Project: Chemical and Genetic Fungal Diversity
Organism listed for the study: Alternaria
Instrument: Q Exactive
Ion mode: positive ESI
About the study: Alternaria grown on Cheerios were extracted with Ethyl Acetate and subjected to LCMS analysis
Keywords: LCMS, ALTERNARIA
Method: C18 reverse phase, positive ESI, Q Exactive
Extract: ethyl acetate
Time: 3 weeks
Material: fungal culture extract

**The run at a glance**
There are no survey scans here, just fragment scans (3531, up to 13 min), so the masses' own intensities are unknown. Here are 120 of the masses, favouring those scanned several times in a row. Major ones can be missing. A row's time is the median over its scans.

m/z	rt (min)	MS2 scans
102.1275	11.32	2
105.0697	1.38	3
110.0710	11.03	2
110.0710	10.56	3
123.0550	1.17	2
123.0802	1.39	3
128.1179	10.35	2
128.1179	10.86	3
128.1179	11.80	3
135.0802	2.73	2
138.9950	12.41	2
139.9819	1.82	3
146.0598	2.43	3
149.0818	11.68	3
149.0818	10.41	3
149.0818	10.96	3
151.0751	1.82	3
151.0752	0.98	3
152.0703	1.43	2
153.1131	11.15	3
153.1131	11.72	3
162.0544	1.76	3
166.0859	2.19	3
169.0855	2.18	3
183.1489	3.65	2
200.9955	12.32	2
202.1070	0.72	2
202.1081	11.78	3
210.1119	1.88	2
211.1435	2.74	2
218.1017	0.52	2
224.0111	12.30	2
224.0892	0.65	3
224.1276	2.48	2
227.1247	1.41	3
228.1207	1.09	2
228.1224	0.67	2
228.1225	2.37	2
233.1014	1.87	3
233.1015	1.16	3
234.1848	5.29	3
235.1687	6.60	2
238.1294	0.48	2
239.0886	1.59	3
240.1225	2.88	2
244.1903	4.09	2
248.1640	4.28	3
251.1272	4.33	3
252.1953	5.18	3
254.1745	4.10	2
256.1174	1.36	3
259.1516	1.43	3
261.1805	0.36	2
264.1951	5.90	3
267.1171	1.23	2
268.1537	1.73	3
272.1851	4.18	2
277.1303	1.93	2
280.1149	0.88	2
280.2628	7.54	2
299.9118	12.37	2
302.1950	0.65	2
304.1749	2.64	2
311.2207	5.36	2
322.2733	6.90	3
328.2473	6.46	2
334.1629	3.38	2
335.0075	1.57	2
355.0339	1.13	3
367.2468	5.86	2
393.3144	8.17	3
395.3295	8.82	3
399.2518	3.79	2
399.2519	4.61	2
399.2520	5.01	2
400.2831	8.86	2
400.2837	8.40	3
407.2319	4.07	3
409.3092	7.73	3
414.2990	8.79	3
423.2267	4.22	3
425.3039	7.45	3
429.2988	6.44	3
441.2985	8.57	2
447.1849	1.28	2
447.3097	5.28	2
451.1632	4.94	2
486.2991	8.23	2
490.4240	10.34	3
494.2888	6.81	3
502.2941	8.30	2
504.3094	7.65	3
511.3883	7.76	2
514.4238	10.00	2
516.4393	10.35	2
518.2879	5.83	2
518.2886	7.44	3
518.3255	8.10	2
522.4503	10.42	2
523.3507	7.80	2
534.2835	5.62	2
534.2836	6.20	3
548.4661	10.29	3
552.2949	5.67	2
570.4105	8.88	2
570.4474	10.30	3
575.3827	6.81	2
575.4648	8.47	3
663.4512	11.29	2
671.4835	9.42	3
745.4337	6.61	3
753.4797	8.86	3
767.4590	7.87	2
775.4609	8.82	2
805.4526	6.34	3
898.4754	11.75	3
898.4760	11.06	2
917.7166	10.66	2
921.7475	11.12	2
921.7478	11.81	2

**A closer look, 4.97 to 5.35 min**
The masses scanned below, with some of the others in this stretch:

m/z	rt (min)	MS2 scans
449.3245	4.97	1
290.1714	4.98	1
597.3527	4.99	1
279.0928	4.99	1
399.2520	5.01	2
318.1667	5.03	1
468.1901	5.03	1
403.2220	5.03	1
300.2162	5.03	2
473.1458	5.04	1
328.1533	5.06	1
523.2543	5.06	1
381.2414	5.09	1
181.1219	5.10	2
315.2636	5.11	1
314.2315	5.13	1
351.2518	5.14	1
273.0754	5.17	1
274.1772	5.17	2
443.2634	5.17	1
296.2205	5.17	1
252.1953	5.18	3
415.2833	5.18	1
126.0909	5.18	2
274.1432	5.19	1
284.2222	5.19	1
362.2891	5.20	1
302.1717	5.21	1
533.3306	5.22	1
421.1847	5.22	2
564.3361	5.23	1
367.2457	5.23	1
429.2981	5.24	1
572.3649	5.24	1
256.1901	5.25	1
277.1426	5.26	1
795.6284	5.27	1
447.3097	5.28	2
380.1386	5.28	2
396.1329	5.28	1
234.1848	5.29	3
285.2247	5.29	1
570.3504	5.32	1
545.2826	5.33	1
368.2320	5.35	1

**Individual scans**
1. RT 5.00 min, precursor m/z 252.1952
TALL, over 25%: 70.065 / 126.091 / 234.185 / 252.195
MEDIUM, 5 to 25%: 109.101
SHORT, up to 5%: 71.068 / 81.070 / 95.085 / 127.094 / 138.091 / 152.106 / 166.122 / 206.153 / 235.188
Composition C15H26NO2+; not identified further. Confidence 1.00.
Fragment ions:
- 70.065 C4H8N+
- 109.101 C8H13+
- 126.091 C7H12NO+
- 152.106 C9H14NO+
- 206.153 C13H20NO+ loss of C2H6O
- 234.185 C15H24NO+ loss of H2O
- 252.195 C15H26NO2+ (precursor)

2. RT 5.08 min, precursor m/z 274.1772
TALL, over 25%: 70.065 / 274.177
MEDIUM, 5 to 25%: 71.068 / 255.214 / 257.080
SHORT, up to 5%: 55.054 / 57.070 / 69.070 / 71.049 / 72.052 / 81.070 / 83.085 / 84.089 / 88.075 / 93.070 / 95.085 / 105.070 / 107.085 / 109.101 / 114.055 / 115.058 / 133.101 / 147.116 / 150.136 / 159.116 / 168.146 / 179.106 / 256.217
Composition C15H25NNaO2+; not identified further. This ion alone may not settle the call. Confidence 0.96.
Fragment ions:
- 69.070 C5H9+
- 70.065 C4H8N+
- 71.049 C4H7O+
- 81.070 C6H9+
- 83.085 C6H11+
- 88.075 C4H10NO+
- 114.055 C5H8NO2+
- 274.177 C15H25NNaO2+ (precursor)

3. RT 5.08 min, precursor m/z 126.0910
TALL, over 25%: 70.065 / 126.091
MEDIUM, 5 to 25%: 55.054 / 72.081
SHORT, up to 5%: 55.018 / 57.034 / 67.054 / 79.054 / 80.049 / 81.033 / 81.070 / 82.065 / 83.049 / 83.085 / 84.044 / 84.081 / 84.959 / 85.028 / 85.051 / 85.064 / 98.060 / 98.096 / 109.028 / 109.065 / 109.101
Composition C7H12NO+; not identified further. Confidence 0.99.
Fragment ions:
- 55.018 C3H3O+ loss of C4H9N
- 55.054 C4H7+ loss of C3H5NO
- 57.034 C3H5O+ loss of C4H7N
- 70.065 C4H8N+ loss of C3H4O
- 72.081 C4H10N+ loss of C3H2O
- 81.033 C5H5O+ loss of C2H7N
- 81.070 C6H9+ loss of CH3NO
- 83.049 C5H7O+ loss of C2H5N
- 83.085 C6H11+ loss of HNCO
- 98.096 C6H12N+ loss of CO
- 109.065 C7H9O+ loss of NH3
- 126.091 C7H12NO+ (precursor)

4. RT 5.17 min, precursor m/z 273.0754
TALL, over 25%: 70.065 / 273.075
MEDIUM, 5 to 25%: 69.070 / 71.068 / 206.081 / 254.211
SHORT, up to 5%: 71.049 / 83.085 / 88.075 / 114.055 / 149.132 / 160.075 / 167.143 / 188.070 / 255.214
Fragments with one fitting formula: 70.065 C4H8N+, 69.070 C5H9+. No formula scored well. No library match.

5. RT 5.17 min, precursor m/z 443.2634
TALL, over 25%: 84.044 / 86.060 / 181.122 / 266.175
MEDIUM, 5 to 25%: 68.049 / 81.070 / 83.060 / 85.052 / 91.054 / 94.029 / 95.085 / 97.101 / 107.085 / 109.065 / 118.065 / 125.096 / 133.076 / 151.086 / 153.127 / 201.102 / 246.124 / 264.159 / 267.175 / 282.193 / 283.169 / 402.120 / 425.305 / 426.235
Fragments with one fitting formula: 153.127 C10H17O+, 151.086 C8H11N2O+, 133.076 C8H9N2+, 125.096 C8H13O+, 118.065 C8H8N+, 109.065 C7H9O+, 107.085 C8H11+, 97.101 C7H13+, 95.085 C7H11+, 94.029 C5H4NO+, 91.054 C7H7+, 86.060 C4H8NO+, 84.044 C4H6NO+, 83.060 C4H7N2+, 81.070 C6H9+, 68.049 C4H6N+. Formula candidates: C24H35N4O4+ 0.36. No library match.

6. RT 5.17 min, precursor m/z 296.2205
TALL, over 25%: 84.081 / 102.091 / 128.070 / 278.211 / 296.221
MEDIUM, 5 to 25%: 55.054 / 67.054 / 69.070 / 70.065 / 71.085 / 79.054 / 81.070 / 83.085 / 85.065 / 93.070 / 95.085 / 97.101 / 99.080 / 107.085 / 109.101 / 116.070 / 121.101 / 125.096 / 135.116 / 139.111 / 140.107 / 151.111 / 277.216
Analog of 1-[2-(hydroxymethyl)pyrrolidin-1-yl]-2-methyldec-8-ene-1,3-dione (CC=CCCCCC(=O)C(C)C(=O)N1CCCC1CO); mass difference +14.0157, +CH2. So [M+H]+ of C17H29NO3. Reads as one more CH2 (methylated form or homolog). Treat the relationship as a lead only.
Fragment ions:
- 55.054 C4H7+
- 67.054 C5H7+
- 69.070 C5H9+
- 70.065 C4H8N+
- 71.085 C5H11+
- 79.054 C6H7+
- 81.070 C6H9+
- 83.085 C6H11+
- 84.081 C5H10N+
- 85.065 C5H9O+
- 93.070 C7H9+
- 95.085 C7H11+
- 97.101 C7H13+
- 99.080 C6H11O+
- 102.091 C5H12NO+
- 107.085 C8H11+
- 109.101 C8H13+
- 121.101 C9H13+
- 125.096 C8H13O+
- 128.070 C6H10NO2+
- 139.111 C9H15O+
- 140.107 C8H14NO+
- 278.211 C17H28NO2+ loss of H2O
- 296.221 C17H30NO3+ (precursor)

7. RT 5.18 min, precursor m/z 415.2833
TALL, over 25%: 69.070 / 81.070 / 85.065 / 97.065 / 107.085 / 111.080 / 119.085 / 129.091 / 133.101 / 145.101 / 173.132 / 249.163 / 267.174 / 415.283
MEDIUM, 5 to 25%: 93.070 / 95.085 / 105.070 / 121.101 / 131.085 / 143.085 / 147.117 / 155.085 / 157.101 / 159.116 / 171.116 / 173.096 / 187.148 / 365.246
C26H39O4+; most likely C26H38O4 as [M+H]+. No structure assigned. Confidence 0.76. Class: Organooxygen compounds.
Fragment ions:
- 69.070 C5H9+
- 81.070 C6H9+
- 85.065 C5H9O+
- 93.070 C7H9+
- 95.085 C7H11+
- 97.065 C6H9O+
- 105.070 C8H9+
- 107.085 C8H11+
- 111.080 C7H11O+
- 119.085 C9H11+
- 121.101 C9H13+
- 129.091 C7H13O2+
- 131.085 C10H11+
- 133.101 C10H13+
- 143.085 C11H11+
- 145.101 C11H13+
- 147.117 C11H15+
- 155.085 C12H11+
- 157.101 C12H13+
- 159.116 C12H15+
- 171.116 C13H15+
- 173.096 C12H13O+
- 173.132 C13H17+
- 187.148 C14H19+
- 267.174 C19H23O+
- 365.246 C25H33O2+
- 415.283 C26H39O4+ (precursor)

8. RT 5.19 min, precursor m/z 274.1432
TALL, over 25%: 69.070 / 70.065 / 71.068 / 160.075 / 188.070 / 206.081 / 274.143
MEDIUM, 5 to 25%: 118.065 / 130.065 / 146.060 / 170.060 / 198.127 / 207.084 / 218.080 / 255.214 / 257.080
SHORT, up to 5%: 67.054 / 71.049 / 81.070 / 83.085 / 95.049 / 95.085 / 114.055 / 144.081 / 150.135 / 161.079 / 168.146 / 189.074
Tentative composition C16H20NO3+. A better scan would help confirm this. Confidence 0.79.
Fragment ions:
- 69.070 C5H9+
- 70.065 C4H8N+
- 71.049 C4H7O+
- 118.065 C8H8N+
- 130.065 C9H8N+
- 146.060 C9H8NO+
- 160.075 C10H10NO+
- 170.060 C11H8NO+
- 188.070 C11H10NO2+ loss of C5H10O
- 198.127 C14H16N+ loss of C2H4O3
- 206.081 C11H12NO3+ loss of C5H8
- 218.080 C12H12NO3+ loss of C4H8
- 274.143 C16H20NO3+ (precursor)

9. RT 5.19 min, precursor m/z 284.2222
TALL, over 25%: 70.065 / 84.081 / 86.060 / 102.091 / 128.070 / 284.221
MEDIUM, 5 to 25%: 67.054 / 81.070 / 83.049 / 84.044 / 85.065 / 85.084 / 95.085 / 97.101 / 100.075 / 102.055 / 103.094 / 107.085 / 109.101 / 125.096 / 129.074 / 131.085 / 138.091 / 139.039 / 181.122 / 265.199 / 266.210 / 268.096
Composition C16H30NO3+; not identified further. Confidence 1.00. Class: Pyrrolidines.
Fragment ions:
- 67.054 C5H7+
- 70.065 C4H8N+
- 81.070 C6H9+
- 83.049 C5H7O+
- 84.044 C4H6NO+
- 84.081 C5H10N+
- 85.065 C5H9O+
- 86.060 C4H8NO+
- 95.085 C7H11+
- 97.101 C7H13+
- 100.075 C5H10NO+
- 102.055 C4H8NO2+
- 102.091 C5H12NO+
- 107.085 C8H11+
- 109.101 C8H13+
- 125.096 C8H13O+
- 128.070 C6H10NO2+
- 131.085 C10H11+
- 138.091 C8H12NO+
- 139.039 C7H7O3+
- 181.122 C11H17O2+
- 266.210 C16H28NO2+ loss of H2O
- 284.221 C16H30NO3+ (precursor)

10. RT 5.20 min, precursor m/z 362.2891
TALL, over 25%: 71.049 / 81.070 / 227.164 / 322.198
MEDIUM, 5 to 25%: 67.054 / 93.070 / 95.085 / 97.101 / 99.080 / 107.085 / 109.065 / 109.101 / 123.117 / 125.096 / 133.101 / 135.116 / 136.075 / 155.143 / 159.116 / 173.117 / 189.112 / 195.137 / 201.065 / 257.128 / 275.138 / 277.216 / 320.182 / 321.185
C19H40NO5+; most likely C19H36O5 as [M+NH4]+. No structure assigned. Confidence 0.92.
Fragment ions:
- 67.054 C5H7+
- 71.049 C4H7O+
- 81.070 C6H9+
- 93.070 C7H9+
- 95.085 C7H11+
- 97.101 C7H13+
- 99.080 C6H11O+
- 107.085 C8H11+
- 109.065 C7H9O+
- 109.101 C8H13+
- 123.117 C9H15+
- 125.096 C8H13O+
- 133.101 C10H13+
- 135.116 C10H15+
- 155.143 C10H19O+
- 159.116 C12H15+
- 173.117 C9H17O3+
- 189.112 C9H17O4+
- 195.137 C12H19O2+
- 277.216 C18H29O2+

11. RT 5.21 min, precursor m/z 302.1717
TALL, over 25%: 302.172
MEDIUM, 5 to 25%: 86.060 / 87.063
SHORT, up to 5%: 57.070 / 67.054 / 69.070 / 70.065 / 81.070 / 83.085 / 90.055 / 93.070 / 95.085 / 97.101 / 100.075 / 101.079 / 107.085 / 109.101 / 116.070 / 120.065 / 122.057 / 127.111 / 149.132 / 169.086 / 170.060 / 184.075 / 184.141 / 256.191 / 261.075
Composition C16H25NNaO3+; not identified further. This ion alone may not settle the call. Confidence 0.95.
Fragment ions:
- 57.070 C4H9+
- 67.054 C5H7+
- 69.070 C5H9+
- 70.065 C4H8N+
- 81.070 C6H9+
- 83.085 C6H11+
- 86.060 C4H8NO+
- 90.055 C3H8NO2+
- 93.070 C7H9+
- 95.085 C7H11+
- 97.101 C7H13+
- 100.075 C5H10NO+
- 107.085 C8H11+
- 109.101 C8H13+
- 116.070 C5H10NO2+
- 120.065 C4H10NO3+
- 122.057 C5H9NNaO+
- 127.111 C8H15O+
- 149.132 C11H17+
- 169.086 C9H13O3+
- 302.172 C16H25NNaO3+ (precursor)

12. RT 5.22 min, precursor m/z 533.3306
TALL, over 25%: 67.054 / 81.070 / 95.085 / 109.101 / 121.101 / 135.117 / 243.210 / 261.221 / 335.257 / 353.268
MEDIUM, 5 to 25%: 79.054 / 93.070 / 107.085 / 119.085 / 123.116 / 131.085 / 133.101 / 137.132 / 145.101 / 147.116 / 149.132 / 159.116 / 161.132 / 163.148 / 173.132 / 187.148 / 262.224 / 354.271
C27H49O10+; most likely C27H48O10 as [M+H]+. No structure assigned. Confidence 0.96. Class: Fatty Acyls.
Fragment ions:
- 67.054 C5H7+
- 79.054 C6H7+
- 81.070 C6H9+
- 93.070 C7H9+
- 95.085 C7H11+
- 107.085 C8H11+
- 109.101 C8H13+
- 119.085 C9H11+
- 121.101 C9H13+
- 123.116 C9H15+
- 131.085 C10H11+
- 133.101 C10H13+
- 135.117 C10H15+
- 137.132 C10H17+
- 145.101 C11H13+
- 147.116 C11H15+
- 149.132 C11H17+
- 159.116 C12H15+
- 161.132 C12H17+
- 163.148 C12H19+
- 173.132 C13H17+
- 187.148 C14H19+
- 243.210 C18H27+
- 261.221 C18H29O+
- 335.257 C21H35O3+
- 353.268 C21H37O4+

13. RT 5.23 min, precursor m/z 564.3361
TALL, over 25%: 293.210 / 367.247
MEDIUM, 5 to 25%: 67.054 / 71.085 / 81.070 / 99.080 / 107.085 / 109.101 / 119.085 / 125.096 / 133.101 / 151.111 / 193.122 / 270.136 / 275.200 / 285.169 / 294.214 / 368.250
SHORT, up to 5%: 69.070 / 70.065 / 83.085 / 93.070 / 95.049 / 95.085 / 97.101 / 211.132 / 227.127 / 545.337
C27H50NO11+; most likely C27H46O11 as [M+NH4]+. No structure assigned. Confidence 0.97.
Fragment ions:
- 67.054 C5H7+
- 69.070 C5H9+
- 71.085 C5H11+
- 81.070 C6H9+
- 83.085 C6H11+
- 93.070 C7H9+
- 95.049 C6H7O+
- 95.085 C7H11+
- 99.080 C6H11O+
- 107.085 C8H11+
- 109.101 C8H13+
- 119.085 C9H11+
- 125.096 C8H13O+
- 133.101 C10H13+
- 151.111 C10H15O+
- 193.122 C12H17O2+
- 211.132 C12H19O3+
- 227.127 C12H19O4+
- 275.200 C18H27O2+
- 285.169 C15H25O5+
- 293.210 C18H29O3+
- 367.247 C21H35O5+

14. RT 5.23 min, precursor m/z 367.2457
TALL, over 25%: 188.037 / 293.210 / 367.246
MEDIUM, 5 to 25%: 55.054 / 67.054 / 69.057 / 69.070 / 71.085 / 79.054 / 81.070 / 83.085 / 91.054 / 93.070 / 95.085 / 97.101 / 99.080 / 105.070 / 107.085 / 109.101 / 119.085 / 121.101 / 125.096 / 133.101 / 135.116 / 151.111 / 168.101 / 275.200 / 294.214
Elutes with scan 10, and the two masses fit one molecule, C19H36O5, as [M+NH4]+ there and [M+Na]+ here. Going by this scan only: Composition C21H35O5+; not identified further. Confidence 0.96.
Fragment ions:
- 55.054 C4H7+
- 67.054 C5H7+
- 69.070 C5H9+
- 71.085 C5H11+
- 79.054 C6H7+
- 81.070 C6H9+
- 83.085 C6H11+
- 91.054 C7H7+
- 93.070 C7H9+
- 95.085 C7H11+
- 97.101 C7H13+
- 99.080 C6H11O+
- 105.070 C8H9+
- 107.085 C8H11+
- 109.101 C8H13+
- 119.085 C9H11+
- 121.101 C9H13+
- 125.096 C8H13O+
- 133.101 C10H13+
- 135.116 C10H15+
- 151.111 C10H15O+
- 275.200 C18H27O2+ loss of C3H8O3
- 293.210 C18H29O3+ loss of C3H6O2
- 367.246 C21H35O5+ (precursor)

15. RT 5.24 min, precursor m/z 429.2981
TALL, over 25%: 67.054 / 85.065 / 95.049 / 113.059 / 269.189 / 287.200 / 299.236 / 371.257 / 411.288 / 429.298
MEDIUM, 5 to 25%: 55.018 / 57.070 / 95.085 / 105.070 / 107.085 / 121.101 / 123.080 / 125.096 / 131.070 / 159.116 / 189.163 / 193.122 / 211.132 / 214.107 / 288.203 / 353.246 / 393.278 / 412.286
Composition C27H41O4+; not identified further. Confidence 1.00.
Fragment ions:
- 55.018 C3H3O+
- 57.070 C4H9+
- 67.054 C5H7+
- 85.065 C5H9O+
- 95.049 C6H7O+
- 95.085 C7H11+
- 105.070 C8H9+
- 107.085 C8H11+
- 113.059 C6H9O2+
- 121.101 C9H13+
- 123.080 C8H11O+
- 125.096 C8H13O+
- 131.070 C6H11O3+
- 159.116 C12H15+
- 189.163 C14H21+
- 193.122 C12H17O2+
- 211.132 C12H19O3+
- 269.189 C19H25O+
- 287.200 C19H27O2+
- 299.236 C21H31O+
- 353.246 C24H33O2+ loss of C3H8O2
- 371.257 C24H35O3+ loss of C3H6O
- 393.278 C27H37O2+ loss of 2 H2O
- 411.288 C27H39O3+ loss of H2O
- 429.298 C27H41O4+ (precursor)

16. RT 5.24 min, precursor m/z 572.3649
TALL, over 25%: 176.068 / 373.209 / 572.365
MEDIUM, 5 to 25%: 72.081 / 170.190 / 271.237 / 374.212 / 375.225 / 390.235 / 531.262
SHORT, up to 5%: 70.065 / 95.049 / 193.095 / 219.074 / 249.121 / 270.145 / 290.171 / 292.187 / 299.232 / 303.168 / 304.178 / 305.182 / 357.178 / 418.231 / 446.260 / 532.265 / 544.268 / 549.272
C27H50N5O8+; most likely C27H49N5O8 as [M+H]+. No structure assigned. A better scan would help confirm this. Confidence 0.85.
Fragment ions:
- 70.065 C4H8N+
- 72.081 C4H10N+
- 95.049 C6H7O+
- 170.190 C11H24N+
- 270.145 C12H20N3O4+
- 271.237 C15H31N2O2+
- 290.171 C12H24N3O5+
- 292.187 C12H26N3O5+
- 299.232 C16H31N2O3+
- 305.182 C12H25N4O5+
- 446.260 C19H36N5O7+
- 572.365 C27H50N5O8+ (precursor)

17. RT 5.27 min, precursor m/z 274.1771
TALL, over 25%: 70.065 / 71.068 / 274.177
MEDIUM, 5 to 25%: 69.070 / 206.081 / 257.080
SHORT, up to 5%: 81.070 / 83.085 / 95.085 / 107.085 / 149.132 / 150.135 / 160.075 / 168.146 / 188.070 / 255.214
Composition C15H25NNaO2+; not identified further. This ion alone may not settle the call. Confidence 0.95.
Fragment ions:
- 69.070 C5H9+
- 70.065 C4H8N+
- 274.177 C15H25NNaO2+ (precursor)

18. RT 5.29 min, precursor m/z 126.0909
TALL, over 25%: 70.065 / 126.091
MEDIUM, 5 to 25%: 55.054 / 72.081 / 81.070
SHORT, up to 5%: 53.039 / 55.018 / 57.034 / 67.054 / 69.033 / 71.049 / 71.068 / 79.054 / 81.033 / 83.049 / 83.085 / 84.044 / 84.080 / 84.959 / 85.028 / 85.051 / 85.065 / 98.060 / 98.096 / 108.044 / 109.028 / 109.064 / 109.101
Composition C7H12NO+; not identified further. Confidence 0.99.
Fragment ions:
- 55.018 C3H3O+ loss of C4H9N
- 55.054 C4H7+ loss of C3H5NO
- 57.034 C3H5O+ loss of C4H7N
- 67.054 C5H7+ loss of C2H5NO
- 70.065 C4H8N+ loss of C3H4O
- 71.049 C4H7O+ loss of C3H5N
- 72.081 C4H10N+ loss of C3H2O
- 79.054 C6H7+ loss of CH5NO
- 81.033 C5H5O+ loss of C2H7N
- 81.070 C6H9+ loss of CH3NO
- 83.049 C5H7O+ loss of C2H5N
- 83.085 C6H11+ loss of HNCO
- 84.044 C4H6NO+ loss of C3H6
- 98.096 C6H12N+ loss of CO
- 109.064 C7H9O+ loss of NH3
- 126.091 C7H12NO+ (precursor)

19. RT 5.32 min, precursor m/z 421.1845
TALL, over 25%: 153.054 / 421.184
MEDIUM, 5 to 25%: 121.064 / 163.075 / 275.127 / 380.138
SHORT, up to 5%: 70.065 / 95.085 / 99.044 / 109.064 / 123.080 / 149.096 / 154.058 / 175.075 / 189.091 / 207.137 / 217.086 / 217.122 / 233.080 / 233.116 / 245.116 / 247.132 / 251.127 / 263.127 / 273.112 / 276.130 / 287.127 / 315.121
C22H29O8+; most likely C22H28O8 as [M+H]+. No structure assigned. Confidence 0.99.
Possible structures for C22H28O8 [M+H]+ (probability):
- Emerone A, Cc1oc(=O)c2c(c1C)OC1(C)C(O)C(=O)C3(O)C(C)(C)C(=O)CC3(O)C(C)C1C2, p=14%
- Aspertetranone C, Cc1oc(=O)c2c(c1C)OC1(C)C(C2)C(C)C2(O)CC(=O)C(C)(C)C(=O)C2(O)C1O, p=9%
- something else, p=77%
Fragment ions:
- 95.085 C7H11+
- 109.064 C7H9O+
- 121.064 C8H9O+
- 123.080 C8H11O+
- 153.054 C8H9O3+
- 163.075 C10H11O2+
- 189.091 C12H13O2+
- 207.137 C13H19O2+
- 217.086 C13H13O3+
- 217.122 C14H17O2+
- 233.080 C13H13O4+
- 233.116 C14H17O3+
- 245.116 C15H17O3+
- 247.132 C15H19O3+
- 251.127 C14H19O4+
- 263.127 C15H19O4+
- 273.112 C16H17O4+
- 275.127 C16H19O4+
- 287.127 C17H19O4+
- 421.184 C22H29O8+ (precursor)

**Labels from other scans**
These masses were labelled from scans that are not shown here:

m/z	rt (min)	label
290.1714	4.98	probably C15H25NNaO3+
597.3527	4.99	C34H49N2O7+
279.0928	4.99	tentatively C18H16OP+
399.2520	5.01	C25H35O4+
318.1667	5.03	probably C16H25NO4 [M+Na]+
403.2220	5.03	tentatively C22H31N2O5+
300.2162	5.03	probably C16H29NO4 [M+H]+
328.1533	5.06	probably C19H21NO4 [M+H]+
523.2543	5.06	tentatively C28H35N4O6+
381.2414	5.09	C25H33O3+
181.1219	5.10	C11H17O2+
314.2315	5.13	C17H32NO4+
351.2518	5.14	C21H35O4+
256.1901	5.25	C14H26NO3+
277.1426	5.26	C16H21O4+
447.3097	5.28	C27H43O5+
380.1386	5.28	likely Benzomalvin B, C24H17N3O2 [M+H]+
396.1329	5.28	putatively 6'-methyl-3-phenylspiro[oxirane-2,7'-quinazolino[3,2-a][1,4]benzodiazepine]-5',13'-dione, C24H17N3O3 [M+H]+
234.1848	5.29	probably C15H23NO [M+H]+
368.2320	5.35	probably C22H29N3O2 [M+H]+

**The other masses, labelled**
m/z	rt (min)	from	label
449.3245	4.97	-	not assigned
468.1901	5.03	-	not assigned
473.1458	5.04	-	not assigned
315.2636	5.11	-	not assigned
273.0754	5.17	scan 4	not assigned
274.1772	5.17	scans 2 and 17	probably C15H25NNaO2+
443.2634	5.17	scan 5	not assigned
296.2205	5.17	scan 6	probably C17H29NO3 [M+H]+
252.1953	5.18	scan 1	C15H26NO2+
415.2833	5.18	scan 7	probably C26H38O4 [M+H]+
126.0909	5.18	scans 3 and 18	C7H12NO+
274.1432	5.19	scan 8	tentatively C16H20NO3+
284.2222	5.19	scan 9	C16H30NO3+
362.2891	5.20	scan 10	probably C19H36O5 [M+NH4]+
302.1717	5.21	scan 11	probably C16H25NNaO3+
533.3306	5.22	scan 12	probably C27H48O10 [M+H]+
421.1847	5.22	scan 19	probably C22H28O8 [M+H]+
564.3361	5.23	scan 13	probably C27H46O11 [M+NH4]+
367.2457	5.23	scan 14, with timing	C21H35O5+, though it may just be [M+Na]+ of the molecule that gives 362.2891 (C19H36O5)
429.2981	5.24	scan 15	C27H41O4+
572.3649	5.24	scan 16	probably C27H49N5O8 [M+H]+
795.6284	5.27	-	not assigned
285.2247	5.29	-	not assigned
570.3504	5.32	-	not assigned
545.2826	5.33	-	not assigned